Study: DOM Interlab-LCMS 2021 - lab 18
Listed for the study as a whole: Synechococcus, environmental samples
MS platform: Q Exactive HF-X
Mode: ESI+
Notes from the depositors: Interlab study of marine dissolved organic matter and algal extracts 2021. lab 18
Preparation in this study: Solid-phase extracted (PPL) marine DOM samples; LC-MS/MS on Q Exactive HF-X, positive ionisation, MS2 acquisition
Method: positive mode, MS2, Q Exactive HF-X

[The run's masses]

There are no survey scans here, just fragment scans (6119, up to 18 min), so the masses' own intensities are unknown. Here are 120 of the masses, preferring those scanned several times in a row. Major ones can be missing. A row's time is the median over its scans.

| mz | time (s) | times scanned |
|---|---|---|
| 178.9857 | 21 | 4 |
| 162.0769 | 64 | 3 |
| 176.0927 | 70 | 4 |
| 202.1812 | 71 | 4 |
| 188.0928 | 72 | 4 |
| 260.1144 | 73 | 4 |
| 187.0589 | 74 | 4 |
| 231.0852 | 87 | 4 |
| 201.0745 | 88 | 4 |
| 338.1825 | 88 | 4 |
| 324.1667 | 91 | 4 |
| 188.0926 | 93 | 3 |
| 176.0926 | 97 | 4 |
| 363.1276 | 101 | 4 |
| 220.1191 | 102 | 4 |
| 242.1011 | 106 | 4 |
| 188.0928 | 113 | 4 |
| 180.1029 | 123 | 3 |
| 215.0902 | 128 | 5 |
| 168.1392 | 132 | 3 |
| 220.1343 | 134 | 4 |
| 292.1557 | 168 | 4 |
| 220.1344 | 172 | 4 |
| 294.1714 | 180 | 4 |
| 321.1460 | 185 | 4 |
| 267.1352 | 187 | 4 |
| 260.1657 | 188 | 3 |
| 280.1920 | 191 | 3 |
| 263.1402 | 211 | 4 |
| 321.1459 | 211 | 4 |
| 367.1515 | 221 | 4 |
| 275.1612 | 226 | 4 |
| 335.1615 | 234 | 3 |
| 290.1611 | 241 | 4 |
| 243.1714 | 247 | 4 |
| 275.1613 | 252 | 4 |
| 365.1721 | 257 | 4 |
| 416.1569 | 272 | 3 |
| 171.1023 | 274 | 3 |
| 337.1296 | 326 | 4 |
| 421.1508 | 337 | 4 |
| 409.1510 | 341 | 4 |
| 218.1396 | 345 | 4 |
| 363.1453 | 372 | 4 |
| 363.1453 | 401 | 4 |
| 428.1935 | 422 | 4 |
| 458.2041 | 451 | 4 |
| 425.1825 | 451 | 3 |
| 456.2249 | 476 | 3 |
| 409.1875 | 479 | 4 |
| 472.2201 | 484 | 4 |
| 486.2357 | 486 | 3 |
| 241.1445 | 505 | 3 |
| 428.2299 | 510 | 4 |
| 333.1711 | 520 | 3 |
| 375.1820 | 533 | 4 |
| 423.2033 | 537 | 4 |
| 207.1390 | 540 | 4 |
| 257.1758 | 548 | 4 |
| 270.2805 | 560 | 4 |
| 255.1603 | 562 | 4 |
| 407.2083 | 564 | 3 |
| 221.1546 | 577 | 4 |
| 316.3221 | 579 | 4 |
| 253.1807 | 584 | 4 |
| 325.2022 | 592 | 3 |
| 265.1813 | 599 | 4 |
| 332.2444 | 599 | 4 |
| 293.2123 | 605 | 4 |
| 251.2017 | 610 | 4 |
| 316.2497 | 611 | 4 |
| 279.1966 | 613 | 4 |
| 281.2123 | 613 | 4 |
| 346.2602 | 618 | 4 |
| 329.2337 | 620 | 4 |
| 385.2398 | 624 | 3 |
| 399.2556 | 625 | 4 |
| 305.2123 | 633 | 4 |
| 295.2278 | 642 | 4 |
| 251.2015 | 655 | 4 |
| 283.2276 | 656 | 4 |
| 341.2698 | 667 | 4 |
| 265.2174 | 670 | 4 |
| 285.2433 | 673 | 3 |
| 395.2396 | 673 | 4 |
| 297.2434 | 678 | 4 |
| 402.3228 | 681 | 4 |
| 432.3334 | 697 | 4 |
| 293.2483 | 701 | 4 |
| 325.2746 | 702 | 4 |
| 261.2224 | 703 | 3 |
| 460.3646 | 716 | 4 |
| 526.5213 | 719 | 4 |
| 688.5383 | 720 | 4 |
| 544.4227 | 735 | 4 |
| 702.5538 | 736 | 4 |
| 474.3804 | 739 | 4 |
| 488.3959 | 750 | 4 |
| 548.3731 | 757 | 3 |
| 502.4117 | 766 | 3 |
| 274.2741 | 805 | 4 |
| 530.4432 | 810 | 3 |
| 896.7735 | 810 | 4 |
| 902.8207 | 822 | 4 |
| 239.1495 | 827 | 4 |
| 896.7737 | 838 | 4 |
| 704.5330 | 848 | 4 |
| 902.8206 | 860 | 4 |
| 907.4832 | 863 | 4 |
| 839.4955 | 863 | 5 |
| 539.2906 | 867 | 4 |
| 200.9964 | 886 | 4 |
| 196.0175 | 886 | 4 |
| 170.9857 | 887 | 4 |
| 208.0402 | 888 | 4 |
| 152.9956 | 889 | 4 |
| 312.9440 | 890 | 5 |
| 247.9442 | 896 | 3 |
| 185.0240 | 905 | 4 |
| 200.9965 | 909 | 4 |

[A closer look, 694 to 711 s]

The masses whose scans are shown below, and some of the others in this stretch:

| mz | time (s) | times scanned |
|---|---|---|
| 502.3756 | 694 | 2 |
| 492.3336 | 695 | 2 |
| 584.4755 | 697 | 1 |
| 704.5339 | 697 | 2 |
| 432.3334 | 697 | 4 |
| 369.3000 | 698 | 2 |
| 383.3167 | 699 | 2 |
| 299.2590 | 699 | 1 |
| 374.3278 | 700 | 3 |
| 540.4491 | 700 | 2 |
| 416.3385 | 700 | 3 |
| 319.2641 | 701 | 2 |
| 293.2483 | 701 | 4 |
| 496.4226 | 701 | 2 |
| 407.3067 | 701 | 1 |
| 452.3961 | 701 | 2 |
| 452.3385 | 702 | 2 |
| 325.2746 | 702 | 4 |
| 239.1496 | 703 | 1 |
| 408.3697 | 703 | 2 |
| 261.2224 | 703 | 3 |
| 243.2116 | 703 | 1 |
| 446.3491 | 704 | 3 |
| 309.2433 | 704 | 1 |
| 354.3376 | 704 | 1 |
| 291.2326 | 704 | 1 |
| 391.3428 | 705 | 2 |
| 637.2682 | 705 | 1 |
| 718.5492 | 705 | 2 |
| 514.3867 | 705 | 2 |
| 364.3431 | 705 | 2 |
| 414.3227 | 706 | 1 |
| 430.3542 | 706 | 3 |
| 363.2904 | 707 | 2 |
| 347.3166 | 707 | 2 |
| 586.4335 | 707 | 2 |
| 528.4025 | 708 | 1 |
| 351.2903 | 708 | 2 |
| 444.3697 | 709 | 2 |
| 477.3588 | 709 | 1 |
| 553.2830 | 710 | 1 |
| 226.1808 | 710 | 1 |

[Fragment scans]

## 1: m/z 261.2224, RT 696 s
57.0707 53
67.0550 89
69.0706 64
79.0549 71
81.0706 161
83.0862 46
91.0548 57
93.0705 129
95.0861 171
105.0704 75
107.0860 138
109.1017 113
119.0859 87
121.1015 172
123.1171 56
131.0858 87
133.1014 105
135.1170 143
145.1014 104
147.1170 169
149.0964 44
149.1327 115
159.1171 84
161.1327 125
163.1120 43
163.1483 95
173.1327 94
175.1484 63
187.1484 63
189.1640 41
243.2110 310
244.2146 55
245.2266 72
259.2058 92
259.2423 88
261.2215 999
The ion is C18H29O+.
Peak formulas, by exact mass:
- 57.0707 C4H9+
- 67.0550 C5H7+ (C13H22O lost)
- 69.0706 C5H9+ (C13H20O lost)
- 79.0549 C6H7+ (C12H22O lost)
- 81.0706 C6H9+ (C12H20O lost)
- 83.0862 C6H11+ (C12H18O lost)
- 91.0548 C7H7+ (C11H22O lost)
- 93.0705 C7H9+ (C11H20O lost)
- 95.0861 C7H11+ (C11H18O lost)
- 105.0704 C8H9+ (C10H20O lost)
- 107.0860 C8H11+ (C10H18O lost)
- 109.1017 C8H13+ (C10H16O lost)
- 119.0859 C9H11+ (C9H18O lost)
- 121.1015 C9H13+ (C9H16O lost)
- 123.1171 C9H15+ (C9H14O lost)
- 131.0858 C10H11+ (C8H18O lost)
- 133.1014 C10H13+ (C8H16O lost)
- 135.1170 C10H15+ (C8H14O lost)
- 145.1014 C11H13+ (C7H16O lost)
- 147.1170 C11H15+ (C7H14O lost)
- 149.0964 C10H13O+ (C8H16 lost)
- 149.1327 C11H17+ (C7H12O lost)
- 159.1171 C12H15+ (C6H14O lost)
- 161.1327 C12H17+ (C6H12O lost)
- 163.1120 C11H15O+ (C7H14 lost)
- 163.1483 C12H19+ (C6H10O lost)
- 173.1327 C13H17+ (C5H12O lost)
- 175.1484 C13H19+ (C5H10O lost)
- 187.1484 C14H19+ (C4H10O lost)
- 189.1640 C14H21+ (C4H8O lost)
- 243.2110 C18H27+ (H2O lost)
- 261.2215 C18H29O+ precursor

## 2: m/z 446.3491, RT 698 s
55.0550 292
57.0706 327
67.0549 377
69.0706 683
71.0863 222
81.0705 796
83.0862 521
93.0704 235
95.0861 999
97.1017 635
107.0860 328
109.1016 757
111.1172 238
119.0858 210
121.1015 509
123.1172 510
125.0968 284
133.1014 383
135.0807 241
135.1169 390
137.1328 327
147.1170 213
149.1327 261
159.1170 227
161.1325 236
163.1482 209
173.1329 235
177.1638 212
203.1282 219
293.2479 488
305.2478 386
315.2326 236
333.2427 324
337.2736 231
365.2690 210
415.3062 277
Likely formula C24H44O6 ([M+NH4]+, ion C24H48NO6+).
Peak formulas, by exact mass:
- 55.0550 C4H7+
- 57.0706 C4H9+
- 67.0549 C5H7+
- 69.0706 C5H9+
- 71.0863 C5H11+
- 81.0705 C6H9+
- 83.0862 C6H11+
- 93.0704 C7H9+
- 95.0861 C7H11+
- 97.1017 C7H13+
- 107.0860 C8H11+
- 109.1016 C8H13+
- 111.1172 C8H15+
- 119.0858 C9H11+
- 121.1015 C9H13+
- 123.1172 C9H15+
- 125.0968 C8H13O+
- 133.1014 C10H13+
- 135.0807 C9H11O+
- 135.1169 C10H15+
- 137.1328 C10H17+
- 147.1170 C11H15+
- 149.1327 C11H17+
- 159.1170 C12H15+
- 161.1325 C12H17+
- 163.1482 C12H19+
- 173.1329 C13H17+
- 177.1638 C13H21+
- 203.1282 C10H19O4+
- 315.2326 C21H31O2+
- 333.2427 C21H33O3+
- 337.2736 C21H37O3+
- 365.2690 C22H37O4+
- 415.3062 C23H43O6+ (CH5N lost)

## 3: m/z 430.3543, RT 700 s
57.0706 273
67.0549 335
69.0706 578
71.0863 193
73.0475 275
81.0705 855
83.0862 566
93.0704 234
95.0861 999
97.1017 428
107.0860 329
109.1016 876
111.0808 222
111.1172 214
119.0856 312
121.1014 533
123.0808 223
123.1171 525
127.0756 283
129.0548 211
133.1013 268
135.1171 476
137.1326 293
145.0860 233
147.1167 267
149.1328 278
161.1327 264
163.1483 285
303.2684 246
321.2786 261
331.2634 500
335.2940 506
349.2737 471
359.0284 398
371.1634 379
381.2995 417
Likely formula C24H44O5 ([M+NH4]+, ion C24H48NO5+).
Peak formulas, by exact mass:
- 57.0706 C4H9+
- 67.0549 C5H7+
- 69.0706 C5H9+
- 71.0863 C5H11+
- 81.0705 C6H9+
- 83.0862 C6H11+
- 93.0704 C7H9+
- 95.0861 C7H11+
- 97.1017 C7H13+
- 107.0860 C8H11+
- 109.1016 C8H13+
- 111.0808 C7H11O+
- 111.1172 C8H15+
- 119.0856 C9H11+
- 121.1014 C9H13+
- 123.0808 C8H11O+
- 123.1171 C9H15+
- 127.0756 C7H11O2+
- 129.0548 C6H9O3+
- 133.1013 C10H13+
- 135.1171 C10H15+
- 137.1326 C10H17+
- 145.0860 C7H13O3+
- 147.1167 C11H15+
- 149.1328 C11H17+
- 161.1327 C12H17+
- 163.1483 C12H19+
- 303.2684 C21H35O+
- 321.2786 C21H37O2+
- 331.2634 C22H35O2+
- 335.2940 C22H39O2+
- 349.2737 C22H37O3+
- 381.2995 C23H41O4+

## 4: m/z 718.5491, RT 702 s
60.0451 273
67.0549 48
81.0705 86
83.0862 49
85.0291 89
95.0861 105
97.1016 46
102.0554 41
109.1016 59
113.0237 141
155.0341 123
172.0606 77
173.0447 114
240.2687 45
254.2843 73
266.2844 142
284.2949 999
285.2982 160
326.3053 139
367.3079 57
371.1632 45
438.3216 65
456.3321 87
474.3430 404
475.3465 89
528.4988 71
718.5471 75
Ion formula probably C39H76NO10+.
Peak formulas, by exact mass:
- 60.0451 C2H6NO+
- 67.0549 C5H7+
- 81.0705 C6H9+
- 83.0862 C6H11+
- 85.0291 C4H5O2+
- 95.0861 C7H11+
- 97.1016 C7H13+
- 102.0554 C4H8NO2+
- 109.1016 C8H13+
- 113.0237 C5H5O3+
- 155.0341 C7H7O4+
- 172.0606 C7H10NO4+
- 173.0447 C7H9O5+
- 240.2687 C16H34N+
- 254.2843 C17H36N+
- 266.2844 C18H36N+
- 284.2949 C18H38NO+
- 326.3053 C20H40NO2+
- 456.3321 C25H46NO6+
- 474.3430 C25H48NO7+
- 528.4988 C32H66NO4+ (C7H10O6 lost)
- 718.5471 C39H76NO10+ precursor

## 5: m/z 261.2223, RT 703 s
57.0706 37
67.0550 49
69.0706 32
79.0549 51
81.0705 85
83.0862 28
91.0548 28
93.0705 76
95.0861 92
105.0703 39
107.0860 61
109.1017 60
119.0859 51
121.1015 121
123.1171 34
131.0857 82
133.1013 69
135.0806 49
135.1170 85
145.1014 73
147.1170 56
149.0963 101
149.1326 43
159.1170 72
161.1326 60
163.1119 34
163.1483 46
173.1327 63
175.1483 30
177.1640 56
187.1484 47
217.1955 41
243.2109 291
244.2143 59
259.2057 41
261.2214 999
The ion is C18H29O+. Likely class: Fatty Acyls.
Peak formulas, by exact mass:
- 57.0706 C4H9+
- 67.0550 C5H7+ (C13H22O lost)
- 69.0706 C5H9+ (C13H20O lost)
- 79.0549 C6H7+ (C12H22O lost)
- 81.0705 C6H9+ (C12H20O lost)
- 83.0862 C6H11+ (C12H18O lost)
- 91.0548 C7H7+ (C11H22O lost)
- 93.0705 C7H9+ (C11H20O lost)
- 95.0861 C7H11+ (C11H18O lost)
- 105.0703 C8H9+ (C10H20O lost)
- 107.0860 C8H11+ (C10H18O lost)
- 109.1017 C8H13+ (C10H16O lost)
- 119.0859 C9H11+ (C9H18O lost)
- 121.1015 C9H13+ (C9H16O lost)
- 123.1171 C9H15+ (C9H14O lost)
- 131.0857 C10H11+ (C8H18O lost)
- 133.1013 C10H13+ (C8H16O lost)
- 135.0806 C9H11O+ (C9H18 lost)
- 135.1170 C10H15+ (C8H14O lost)
- 145.1014 C11H13+ (C7H16O lost)
- 147.1170 C11H15+ (C7H14O lost)
- 149.0963 C10H13O+ (C8H16 lost)
- 149.1326 C11H17+ (C7H12O lost)
- 159.1170 C12H15+ (C6H14O lost)
- 161.1326 C12H17+ (C6H12O lost)
- 163.1119 C11H15O+ (C7H14 lost)
- 163.1483 C12H19+ (C6H10O lost)
- 173.1327 C13H17+ (C5H12O lost)
- 175.1483 C13H19+ (C5H10O lost)
- 177.1640 C13H21+ (C5H8O lost)
- 187.1484 C14H19+ (C4H10O lost)
- 217.1955 C16H25+ (C2H4O lost)
- 243.2109 C18H27+ (H2O lost)
- 261.2214 C18H29O+ precursor

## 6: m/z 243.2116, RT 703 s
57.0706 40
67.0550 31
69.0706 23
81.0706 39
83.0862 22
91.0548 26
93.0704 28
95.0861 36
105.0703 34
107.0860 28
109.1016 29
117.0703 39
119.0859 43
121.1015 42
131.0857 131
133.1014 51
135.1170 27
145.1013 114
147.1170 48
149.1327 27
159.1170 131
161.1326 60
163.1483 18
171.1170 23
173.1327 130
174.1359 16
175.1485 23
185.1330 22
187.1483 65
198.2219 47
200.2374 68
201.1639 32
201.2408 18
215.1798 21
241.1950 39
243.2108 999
The ion is C18H27+.
Peak formulas, by exact mass:
- 57.0706 C4H9+ (C14H18 lost)
- 67.0550 C5H7+ (C13H20 lost)
- 69.0706 C5H9+ (C13H18 lost)
- 81.0706 C6H9+ (C12H18 lost)
- 83.0862 C6H11+ (C12H16 lost)
- 91.0548 C7H7+ (C11H20 lost)
- 93.0704 C7H9+ (C11H18 lost)
- 95.0861 C7H11+ (C11H16 lost)
- 105.0703 C8H9+ (C10H18 lost)
- 107.0860 C8H11+ (C10H16 lost)
- 109.1016 C8H13+ (C10H14 lost)
- 117.0703 C9H9+ (C9H18 lost)
- 119.0859 C9H11+ (C9H16 lost)
- 121.1015 C9H13+ (C9H14 lost)
- 131.0857 C10H11+ (C8H16 lost)
- 133.1014 C10H13+ (C8H14 lost)
- 135.1170 C10H15+ (C8H12 lost)
- 145.1013 C11H13+ (C7H14 lost)
- 147.1170 C11H15+ (C7H12 lost)
- 149.1327 C11H17+ (C7H10 lost)
- 159.1170 C12H15+ (C6H12 lost)
- 161.1326 C12H17+ (C6H10 lost)
- 163.1483 C12H19+ (C6H8 lost)
- 171.1170 C13H15+ (C5H12 lost)
- 173.1327 C13H17+ (C5H10 lost)
- 175.1485 C13H19+ (C5H8 lost)
- 185.1330 C14H17+ (C4H10 lost)
- 187.1483 C14H19+ (C4H8 lost)
- 201.1639 C15H21+ (C3H6 lost)
- 215.1798 C16H23+ (C2H4 lost)
- 243.2108 C18H27+ precursor
Ranked candidates for C18H28O [M+H-H2O]+:
- 0.04 CCC=CCC=CCC=CC=CC(O)CC=CCC (in silico)
- 0.03 CCC=CCC=CC=CC(O)CC=CCC=CCC (in silico)
- 0.03 CCC=CCC=CCC=CCC=CC=CC(O)CC (in silico)
- 0.90 not listed

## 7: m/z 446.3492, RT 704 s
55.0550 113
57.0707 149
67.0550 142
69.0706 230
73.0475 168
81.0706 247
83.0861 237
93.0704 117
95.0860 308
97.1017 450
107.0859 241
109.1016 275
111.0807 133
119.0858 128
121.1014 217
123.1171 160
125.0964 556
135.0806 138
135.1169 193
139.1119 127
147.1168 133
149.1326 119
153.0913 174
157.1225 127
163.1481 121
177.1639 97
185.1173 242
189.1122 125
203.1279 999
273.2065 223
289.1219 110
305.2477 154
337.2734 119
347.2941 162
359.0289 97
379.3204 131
Likely formula C24H44O6 ([M+NH4]+, ion C24H48NO6+). Likely class: Fatty Acyls.
Peak formulas, by exact mass:
- 55.0550 C4H7+
- 57.0707 C4H9+
- 67.0550 C5H7+
- 69.0706 C5H9+
- 81.0706 C6H9+
- 83.0861 C6H11+
- 93.0704 C7H9+
- 95.0860 C7H11+
- 97.1017 C7H13+
- 107.0859 C8H11+
- 109.1016 C8H13+
- 111.0807 C7H11O+
- 119.0858 C9H11+
- 121.1014 C9H13+
- 123.1171 C9H15+
- 125.0964 C8H13O+
- 135.0806 C9H11O+
- 135.1169 C10H15+
- 139.1119 C9H15O+
- 147.1168 C11H15+
- 149.1326 C11H17+
- 153.0913 C9H13O2+
- 157.1225 C9H17O2+
- 163.1481 C12H19+
- 177.1639 C13H21+
- 185.1173 C10H17O3+
- 189.1122 C9H17O4+
- 203.1279 C10H19O4+
- 273.2065 C15H29O4+ (C9H19NO2 lost)
- 337.2734 C21H37O3+
- 347.2941 C23H39O2+
Ranked candidates for C24H44O6 [M+NH4]+:
- 0.12 O=C(O)CCCCCCCCCCCCCOC(=O)CCCCCCCCC(=O)O (in silico)
- 0.88 not listed

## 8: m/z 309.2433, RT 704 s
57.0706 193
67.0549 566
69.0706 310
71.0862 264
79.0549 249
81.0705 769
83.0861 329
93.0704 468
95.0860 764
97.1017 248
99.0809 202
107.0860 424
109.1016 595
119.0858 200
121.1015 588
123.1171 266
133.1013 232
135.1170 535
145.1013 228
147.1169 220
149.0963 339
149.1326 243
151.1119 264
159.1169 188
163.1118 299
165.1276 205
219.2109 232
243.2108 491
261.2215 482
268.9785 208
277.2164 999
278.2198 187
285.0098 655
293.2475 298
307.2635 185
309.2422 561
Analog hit: FA 18:2;O | [M+H]+ | delta +12.0000 | +C. 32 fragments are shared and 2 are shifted. Likely C19H32O3, observed as [M+H]+. The link is tentative.
Peak formulas, by exact mass:
- 57.0706 C4H9+
- 67.0549 C5H7+
- 69.0706 C5H9+
- 71.0862 C5H11+
- 79.0549 C6H7+
- 81.0705 C6H9+
- 83.0861 C6H11+
- 93.0704 C7H9+
- 95.0860 C7H11+
- 97.1017 C7H13+
- 99.0809 C6H11O+
- 107.0860 C8H11+
- 109.1016 C8H13+
- 119.0858 C9H11+ (C10H22O3 lost)
- 121.1015 C9H13+ (C10H20O3 lost)
- 123.1171 C9H15+ (C10H18O3 lost)
- 133.1013 C10H13+ (C9H20O3 lost)
- 135.1170 C10H15+ (C9H18O3 lost)
- 145.1013 C11H13+
- 147.1169 C11H15+ (C8H18O3 lost)
- 149.1326 C11H17+ (C8H16O3 lost)
- 151.1119 C10H15O+ (C9H18O2 lost)
- 159.1169 C12H15+
- 165.1276 C11H17O+ (C8H16O2 lost)
- 243.2108 C18H27+
- 261.2215 C18H29O+ (CH4O2 lost)
- 309.2422 C19H33O3+ precursor

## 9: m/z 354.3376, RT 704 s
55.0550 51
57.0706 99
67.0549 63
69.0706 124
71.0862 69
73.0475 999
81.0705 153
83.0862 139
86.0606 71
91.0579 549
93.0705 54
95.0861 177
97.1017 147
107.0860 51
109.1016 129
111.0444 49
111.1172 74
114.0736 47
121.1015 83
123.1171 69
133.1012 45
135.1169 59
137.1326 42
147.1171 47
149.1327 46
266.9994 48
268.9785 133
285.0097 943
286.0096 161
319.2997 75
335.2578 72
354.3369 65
Ion formula probably C22H44NO2+. Much of the strong signal is not assigned to this ion.

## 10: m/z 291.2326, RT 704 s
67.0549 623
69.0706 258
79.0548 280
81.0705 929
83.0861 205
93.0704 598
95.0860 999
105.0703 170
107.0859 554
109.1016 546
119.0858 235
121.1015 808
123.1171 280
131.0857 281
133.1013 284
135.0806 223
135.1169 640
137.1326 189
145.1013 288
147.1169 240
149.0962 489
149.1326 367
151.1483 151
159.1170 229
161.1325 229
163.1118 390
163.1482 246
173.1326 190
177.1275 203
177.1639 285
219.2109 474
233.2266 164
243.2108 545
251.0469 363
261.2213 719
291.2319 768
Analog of FA 18:3; mass difference +12.0000, +C. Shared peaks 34, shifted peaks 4. Ion C19H31O2+, neutral C19H30O2. The formula is firmer than the structure.
Peak formulas, by exact mass:
- 79.0548 C6H7+
- 81.0705 C6H9+
- 83.0861 C6H11+
- 93.0704 C7H9+ (C12H22O2 lost)
- 95.0860 C7H11+ (C12H20O2 lost)
- 105.0703 C8H9+ (C11H22O2 lost)
- 107.0859 C8H11+ (C11H20O2 lost)
- 109.1016 C8H13+ (C11H18O2 lost)
- 119.0858 C9H11+ (C10H20O2 lost)
- 121.1015 C9H13+ (C10H18O2 lost)
- 123.1171 C9H15+ (C10H16O2 lost)
- 131.0857 C10H11+ (C9H20O2 lost)
- 133.1013 C10H13+ (C9H18O2 lost)
- 135.0806 C9H11O+ (C10H20O lost)
- 135.1169 C10H15+ (C9H16O2 lost)
- 137.1326 C10H17+ (C9H14O2 lost)
- 145.1013 C11H13+ (C8H18O2 lost)
- 147.1169 C11H15+ (C8H16O2 lost)
- 149.0962 C10H13O+ (C9H18O lost)
- 149.1326 C11H17+ (C8H14O2 lost)
- 151.1483 C11H19+ (C8H12O2 lost)
- 159.1170 C12H15+ (C7H16O2 lost)
- 161.1325 C12H17+ (C7H14O2 lost)
- 163.1118 C11H15O+ (C8H16O lost)
- 163.1482 C12H19+ (C7H12O2 lost)
- 173.1326 C13H17+ (C6H14O2 lost)
- 177.1275 C12H17O+ (C7H14O lost)
- 177.1639 C13H21+ (C6H10O2 lost)
- 219.2109 C16H27+ (C3H4O2 lost)
- 233.2266 C17H29+ (C2H2O2 lost)
- 243.2108 C18H27+ (CH4O2 lost)
- 261.2213 C18H29O+ (CH2O lost)
- 291.2319 C19H31O2+ precursor

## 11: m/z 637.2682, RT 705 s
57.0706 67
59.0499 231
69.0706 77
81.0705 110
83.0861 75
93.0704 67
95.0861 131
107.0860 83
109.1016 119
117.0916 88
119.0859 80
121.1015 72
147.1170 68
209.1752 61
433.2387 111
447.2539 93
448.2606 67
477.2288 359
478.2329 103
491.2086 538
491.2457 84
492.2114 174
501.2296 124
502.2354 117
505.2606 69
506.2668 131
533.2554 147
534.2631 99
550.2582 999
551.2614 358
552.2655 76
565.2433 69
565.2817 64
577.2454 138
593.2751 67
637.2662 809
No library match. No confident formula. Losses from the precursor: C2H4O2 to 577.2454, C6H10O4 to 491.2086. Small ions: 147.1170 C11H15+, 121.1015 C9H13+, 119.0859 C9H11+, 117.0916 C6H13O2+, 109.1016 C8H13+, 107.0860 C8H11+, 95.0861 C7H11+, 93.0704 C7H9+, 83.0861 C6H11+, 81.0705 C6H9+, 69.0706 C5H9+, 59.0499 C3H7O+, 57.0706 C4H9+.

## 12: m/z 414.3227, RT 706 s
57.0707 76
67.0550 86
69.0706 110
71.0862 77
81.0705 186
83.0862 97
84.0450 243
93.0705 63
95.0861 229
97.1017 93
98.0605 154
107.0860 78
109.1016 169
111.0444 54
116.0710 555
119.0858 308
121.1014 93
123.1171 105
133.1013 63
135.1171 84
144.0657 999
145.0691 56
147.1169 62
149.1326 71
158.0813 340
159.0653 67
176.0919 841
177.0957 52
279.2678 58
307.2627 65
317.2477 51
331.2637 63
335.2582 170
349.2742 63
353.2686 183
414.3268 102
Likely formula C23H43NO5 ([M+H]+, ion C23H44NO5+).
Peak formulas, by exact mass:
- 57.0707 C4H9+
- 67.0550 C5H7+
- 69.0706 C5H9+
- 71.0862 C5H11+
- 81.0705 C6H9+
- 83.0862 C6H11+
- 84.0450 C4H6NO+
- 93.0705 C7H9+
- 95.0861 C7H11+
- 97.1017 C7H13+
- 98.0605 C5H8NO+
- 107.0860 C8H11+
- 109.1016 C8H13+
- 111.0444 C6H7O2+
- 116.0710 C5H10NO2+
- 119.0858 C9H11+
- 121.1014 C9H13+
- 123.1171 C9H15+
- 133.1013 C10H13+
- 135.1171 C10H15+
- 144.0657 C6H10NO3+
- 147.1169 C11H15+
- 149.1326 C11H17+
- 158.0813 C7H12NO3+
- 159.0653 C7H11O4+
- 176.0919 C7H14NO4+
- 279.2678 C19H35O+ (C4H9NO4 lost)
- 307.2627 C20H35O2+ (C3H9NO3 lost)
- 317.2477 C21H33O2+
- 331.2637 C22H35O2+
- 335.2582 C21H35O3+
- 349.2742 C22H37O3+
- 353.2686 C21H37O4+ (C2H7NO lost)
- 414.3268 C23H44NO5+ precursor

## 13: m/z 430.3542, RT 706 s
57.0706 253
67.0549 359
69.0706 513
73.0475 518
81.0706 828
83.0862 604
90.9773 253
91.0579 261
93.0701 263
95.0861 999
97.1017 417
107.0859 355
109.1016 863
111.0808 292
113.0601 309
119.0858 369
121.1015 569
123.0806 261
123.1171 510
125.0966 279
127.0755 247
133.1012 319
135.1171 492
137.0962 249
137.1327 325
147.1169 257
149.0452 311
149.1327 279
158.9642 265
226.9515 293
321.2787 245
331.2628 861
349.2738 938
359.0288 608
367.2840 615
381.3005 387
Likely formula C24H44O5 ([M+NH4]+, ion C24H48NO5+).
Peak formulas, by exact mass:
- 57.0706 C4H9+
- 67.0549 C5H7+
- 69.0706 C5H9+
- 81.0706 C6H9+
- 83.0862 C6H11+
- 93.0701 C7H9+
- 95.0861 C7H11+
- 97.1017 C7H13+
- 107.0859 C8H11+
- 109.1016 C8H13+
- 111.0808 C7H11O+
- 113.0601 C6H9O2+
- 119.0858 C9H11+
- 121.1015 C9H13+
- 123.0806 C8H11O+
- 123.1171 C9H15+
- 125.0966 C8H13O+
- 127.0755 C7H11O2+
- 133.1012 C10H13+
- 135.1171 C10H15+
- 137.0962 C9H13O+
- 137.1327 C10H17+
- 147.1169 C11H15+
- 149.0452 C5H9O5+
- 149.1327 C11H17+
- 321.2787 C21H37O2+
- 331.2628 C22H35O2+
- 349.2738 C22H37O3+
- 367.2840 C22H39O4+
- 381.3005 C23H41O4+

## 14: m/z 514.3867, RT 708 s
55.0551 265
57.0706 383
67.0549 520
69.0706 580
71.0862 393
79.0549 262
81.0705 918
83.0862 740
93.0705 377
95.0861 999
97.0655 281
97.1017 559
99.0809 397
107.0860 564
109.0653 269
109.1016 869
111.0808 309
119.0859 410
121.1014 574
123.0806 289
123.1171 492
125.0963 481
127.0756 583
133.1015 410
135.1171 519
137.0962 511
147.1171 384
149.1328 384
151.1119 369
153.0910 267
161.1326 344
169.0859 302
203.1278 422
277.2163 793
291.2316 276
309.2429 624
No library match. Ranked ion formulas (unconfirmed): C27H52N3O6+, score 0.26. Small ions: 161.1326 C12H17+, 149.1328 C11H17+, 147.1171 C11H15+, 135.1171 C10H15+, 133.1015 C10H13+, 123.1171 C9H15+, 121.1014 C9H13+, 119.0859 C9H11+, 109.1016 C8H13+, 109.0653 C7H9O+, 107.0860 C8H11+, 99.0809 C6H11O+, 97.1017 C7H13+, 97.0655 C6H9O+, 95.0861 C7H11+, 93.0705 C7H9+, 83.0862 C6H11+, 81.0705 C6H9+, 79.0549 C6H7+, 71.0862 C5H11+, 69.0706 C5H9+, 67.0549 C5H7+, 57.0706 C4H9+, 55.0551 C4H7+.

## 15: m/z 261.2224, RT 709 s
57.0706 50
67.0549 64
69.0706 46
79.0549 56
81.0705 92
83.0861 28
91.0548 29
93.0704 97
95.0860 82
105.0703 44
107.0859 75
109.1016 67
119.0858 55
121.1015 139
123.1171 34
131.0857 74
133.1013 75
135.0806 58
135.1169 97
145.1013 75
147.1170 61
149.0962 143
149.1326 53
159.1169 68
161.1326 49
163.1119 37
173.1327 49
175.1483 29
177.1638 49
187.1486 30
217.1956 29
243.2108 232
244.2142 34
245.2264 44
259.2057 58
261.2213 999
The ion is C18H29O+. Likely class: Fatty Acyls.
Peak formulas, by exact mass:
- 57.0706 C4H9+
- 67.0549 C5H7+ (C13H22O lost)
- 69.0706 C5H9+ (C13H20O lost)
- 79.0549 C6H7+ (C12H22O lost)
- 81.0705 C6H9+ (C12H20O lost)
- 83.0861 C6H11+ (C12H18O lost)
- 91.0548 C7H7+ (C11H22O lost)
- 93.0704 C7H9+ (C11H20O lost)
- 95.0860 C7H11+ (C11H18O lost)
- 105.0703 C8H9+ (C10H20O lost)
- 107.0859 C8H11+ (C10H18O lost)
- 109.1016 C8H13+ (C10H16O lost)
- 119.0858 C9H11+ (C9H18O lost)
- 121.1015 C9H13+ (C9H16O lost)
- 123.1171 C9H15+ (C9H14O lost)
- 131.0857 C10H11+ (C8H18O lost)
- 133.1013 C10H13+ (C8H16O lost)
- 135.0806 C9H11O+ (C9H18 lost)
- 135.1169 C10H15+ (C8H14O lost)
- 145.1013 C11H13+ (C7H16O lost)
- 147.1170 C11H15+ (C7H14O lost)
- 149.0962 C10H13O+ (C8H16 lost)
- 149.1326 C11H17+ (C7H12O lost)
- 159.1169 C12H15+ (C6H14O lost)
- 161.1326 C12H17+ (C6H12O lost)
- 163.1119 C11H15O+ (C7H14 lost)
- 173.1327 C13H17+ (C5H12O lost)
- 175.1483 C13H19+ (C5H10O lost)
- 177.1638 C13H21+ (C5H8O lost)
- 187.1486 C14H19+ (C4H10O lost)
- 217.1956 C16H25+ (C2H4O lost)
- 243.2108 C18H27+ (H2O lost)
- 261.2213 C18H29O+ precursor

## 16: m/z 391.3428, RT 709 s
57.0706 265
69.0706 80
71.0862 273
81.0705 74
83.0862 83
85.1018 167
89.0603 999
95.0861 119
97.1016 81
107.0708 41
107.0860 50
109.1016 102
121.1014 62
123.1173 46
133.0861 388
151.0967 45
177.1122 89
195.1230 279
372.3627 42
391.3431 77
[M+H]+ of C22H46O5; a weak lead is 2-[2-[2-(2-tetradecoxyethoxy)ethoxy]ethoxy]ethanol, CCCCCCCCCCCCCCOCCOCCOCCOCCO or something close to it. Likely class: Organooxygen compounds.
Peak formulas, by exact mass:
- 57.0706 C4H9+
- 69.0706 C5H9+
- 71.0862 C5H11+
- 81.0705 C6H9+
- 83.0862 C6H11+
- 85.1018 C6H13+
- 95.0861 C7H11+
- 97.1016 C7H13+
- 107.0708 C4H11O3+
- 107.0860 C8H11+
- 109.1016 C8H13+
- 121.1014 C9H13+
- 123.1173 C9H15+
- 151.0967 C6H15O4+
- 195.1230 C8H19O5+ (C14H28 lost)
- 391.3431 C22H47O5+ precursor

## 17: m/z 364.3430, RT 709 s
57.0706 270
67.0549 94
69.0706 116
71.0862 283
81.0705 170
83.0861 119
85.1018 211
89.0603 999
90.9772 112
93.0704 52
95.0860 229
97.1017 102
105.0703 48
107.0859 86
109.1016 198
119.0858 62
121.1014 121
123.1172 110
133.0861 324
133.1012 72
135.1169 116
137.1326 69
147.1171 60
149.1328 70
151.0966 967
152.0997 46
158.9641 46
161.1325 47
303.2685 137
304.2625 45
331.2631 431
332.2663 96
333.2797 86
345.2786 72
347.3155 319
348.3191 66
Ion formula probably C20H46NO4+.
Peak formulas, by exact mass:
- 57.0706 C4H9+
- 67.0549 C5H7+
- 69.0706 C5H9+
- 71.0862 C5H11+
- 81.0705 C6H9+
- 83.0861 C6H11+
- 85.1018 C6H13+
- 93.0704 C7H9+
- 95.0860 C7H11+
- 97.1017 C7H13+
- 105.0703 C8H9+
- 107.0859 C8H11+
- 109.1016 C8H13+
- 119.0858 C9H11+
- 121.1014 C9H13+
- 123.1172 C9H15+
- 133.1012 C10H13+
- 135.1169 C10H15+
- 137.1326 C10H17+
- 147.1171 C11H15+
- 149.1328 C11H17+
- 151.0966 C6H15O4+
- 161.1325 C12H17+
- 347.3155 C20H43O4+ (NH3 lost)
Ranked candidates for C20H42O4 [M+NH4]+:
- 0.44 2-[2-(2-tetradecoxyethoxy)ethoxy]ethanol, CCCCCCCCCCCCCCOCCOCCOCCO
- 0.06 2-[2-(2-tetradecan-2-yloxyethoxy)ethoxy]ethanol, CCCCCCCCCCCCC(C)OCCOCCOCCO
- 0.50 not listed

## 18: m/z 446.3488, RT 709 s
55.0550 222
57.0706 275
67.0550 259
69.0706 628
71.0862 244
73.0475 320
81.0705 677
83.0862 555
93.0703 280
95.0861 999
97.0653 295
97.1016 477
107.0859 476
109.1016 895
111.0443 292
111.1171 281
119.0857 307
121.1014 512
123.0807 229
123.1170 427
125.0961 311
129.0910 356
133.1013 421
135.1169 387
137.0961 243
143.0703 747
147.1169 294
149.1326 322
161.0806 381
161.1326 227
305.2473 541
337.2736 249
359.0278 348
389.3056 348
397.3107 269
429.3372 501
Likely formula C24H44O6 ([M+NH4]+, ion C24H48NO6+).
Peak formulas, by exact mass:
- 55.0550 C4H7+
- 57.0706 C4H9+
- 67.0550 C5H7+
- 69.0706 C5H9+
- 71.0862 C5H11+
- 81.0705 C6H9+
- 83.0862 C6H11+
- 93.0703 C7H9+
- 95.0861 C7H11+
- 97.0653 C6H9O+
- 97.1016 C7H13+
- 107.0859 C8H11+
- 109.1016 C8H13+
- 111.0443 C6H7O2+
- 111.1171 C8H15+
- 119.0857 C9H11+
- 121.1014 C9H13+
- 123.0807 C8H11O+
- 123.1170 C9H15+
- 125.0961 C8H13O+
- 129.0910 C7H13O2+
- 133.1013 C10H13+
- 135.1169 C10H15+
- 137.0961 C9H13O+
- 143.0703 C7H11O3+
- 147.1169 C11H15+
- 149.1326 C11H17+
- 161.0806 C7H13O4+
- 161.1326 C12H17+
- 337.2736 C21H37O3+

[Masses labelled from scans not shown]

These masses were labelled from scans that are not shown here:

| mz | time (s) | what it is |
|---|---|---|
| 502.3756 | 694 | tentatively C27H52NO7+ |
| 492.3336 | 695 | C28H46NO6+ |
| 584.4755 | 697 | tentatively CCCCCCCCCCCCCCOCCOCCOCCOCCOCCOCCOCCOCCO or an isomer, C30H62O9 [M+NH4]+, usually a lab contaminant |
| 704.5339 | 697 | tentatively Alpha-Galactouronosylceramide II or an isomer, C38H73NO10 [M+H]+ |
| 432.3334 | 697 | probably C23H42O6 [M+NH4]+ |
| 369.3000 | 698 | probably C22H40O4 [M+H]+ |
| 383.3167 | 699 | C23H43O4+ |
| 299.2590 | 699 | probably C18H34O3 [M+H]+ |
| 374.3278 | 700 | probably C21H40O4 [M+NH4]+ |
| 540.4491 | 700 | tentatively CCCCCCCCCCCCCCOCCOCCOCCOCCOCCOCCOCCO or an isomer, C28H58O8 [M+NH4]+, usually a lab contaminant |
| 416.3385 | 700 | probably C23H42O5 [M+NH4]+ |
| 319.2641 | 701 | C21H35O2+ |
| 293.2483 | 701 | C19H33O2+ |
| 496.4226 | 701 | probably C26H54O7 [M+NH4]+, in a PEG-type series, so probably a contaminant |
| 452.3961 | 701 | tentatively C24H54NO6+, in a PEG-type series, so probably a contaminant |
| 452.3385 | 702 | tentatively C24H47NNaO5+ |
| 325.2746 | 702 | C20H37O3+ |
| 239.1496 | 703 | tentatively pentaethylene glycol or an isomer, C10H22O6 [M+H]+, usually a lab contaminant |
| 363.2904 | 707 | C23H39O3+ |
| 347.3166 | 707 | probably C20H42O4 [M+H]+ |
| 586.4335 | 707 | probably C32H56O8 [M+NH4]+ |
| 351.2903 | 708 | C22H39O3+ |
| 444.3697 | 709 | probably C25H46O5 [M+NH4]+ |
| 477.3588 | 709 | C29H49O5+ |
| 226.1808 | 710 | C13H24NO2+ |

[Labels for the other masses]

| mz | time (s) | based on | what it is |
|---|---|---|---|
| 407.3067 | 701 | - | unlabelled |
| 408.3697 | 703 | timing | probably [M+NH4]+ of the molecule that gives 391.3428 (C22H46O5), usually a lab contaminant |
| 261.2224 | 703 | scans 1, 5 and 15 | C18H29O+ |
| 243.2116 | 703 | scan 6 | C18H27+ |
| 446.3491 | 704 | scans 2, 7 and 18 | probably C24H44O6 [M+NH4]+ |
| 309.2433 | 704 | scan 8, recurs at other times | probably C19H32O3 [M+H]+ (perhaps background, or a peak's tail) |
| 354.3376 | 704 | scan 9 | tentatively C22H44NO2+ (the spectrum may be mixed) |
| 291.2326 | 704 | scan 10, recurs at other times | C19H31O2+ (perhaps background, or a peak's tail) |
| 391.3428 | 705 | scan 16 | tentatively 2-[2-[2-(2-tetradecoxyethoxy)ethoxy]ethoxy]ethanol or an isomer, C22H46O5 [M+H]+, usually a lab contaminant |
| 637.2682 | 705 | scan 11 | unlabelled |
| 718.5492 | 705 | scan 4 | tentatively C39H76NO10+ |
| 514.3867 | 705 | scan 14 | unlabelled |
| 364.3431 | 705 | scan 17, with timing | probably [M+NH4]+ of the molecule that gives 347.3166 (C20H42O4) |
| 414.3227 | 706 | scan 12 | probably C23H43NO5 [M+H]+ |
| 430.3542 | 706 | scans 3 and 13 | probably C24H44O5 [M+NH4]+ |
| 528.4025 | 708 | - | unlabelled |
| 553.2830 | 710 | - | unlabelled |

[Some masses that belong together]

- At 705 s, 2 masses probably come from one molecule, tentatively 2-[2-[2-(2-tetradecoxyethoxy)ethoxy]ethoxy]ethanol or an isomer (C22H46O5), usually a lab contaminant: 391.3428 [M+H]+ and 408.3697 [M+NH4]+.
- At 707 s, 2 masses probably come from one molecule, C20H42O4: 347.3166 [M+H]+ and 364.3431 [M+NH4]+.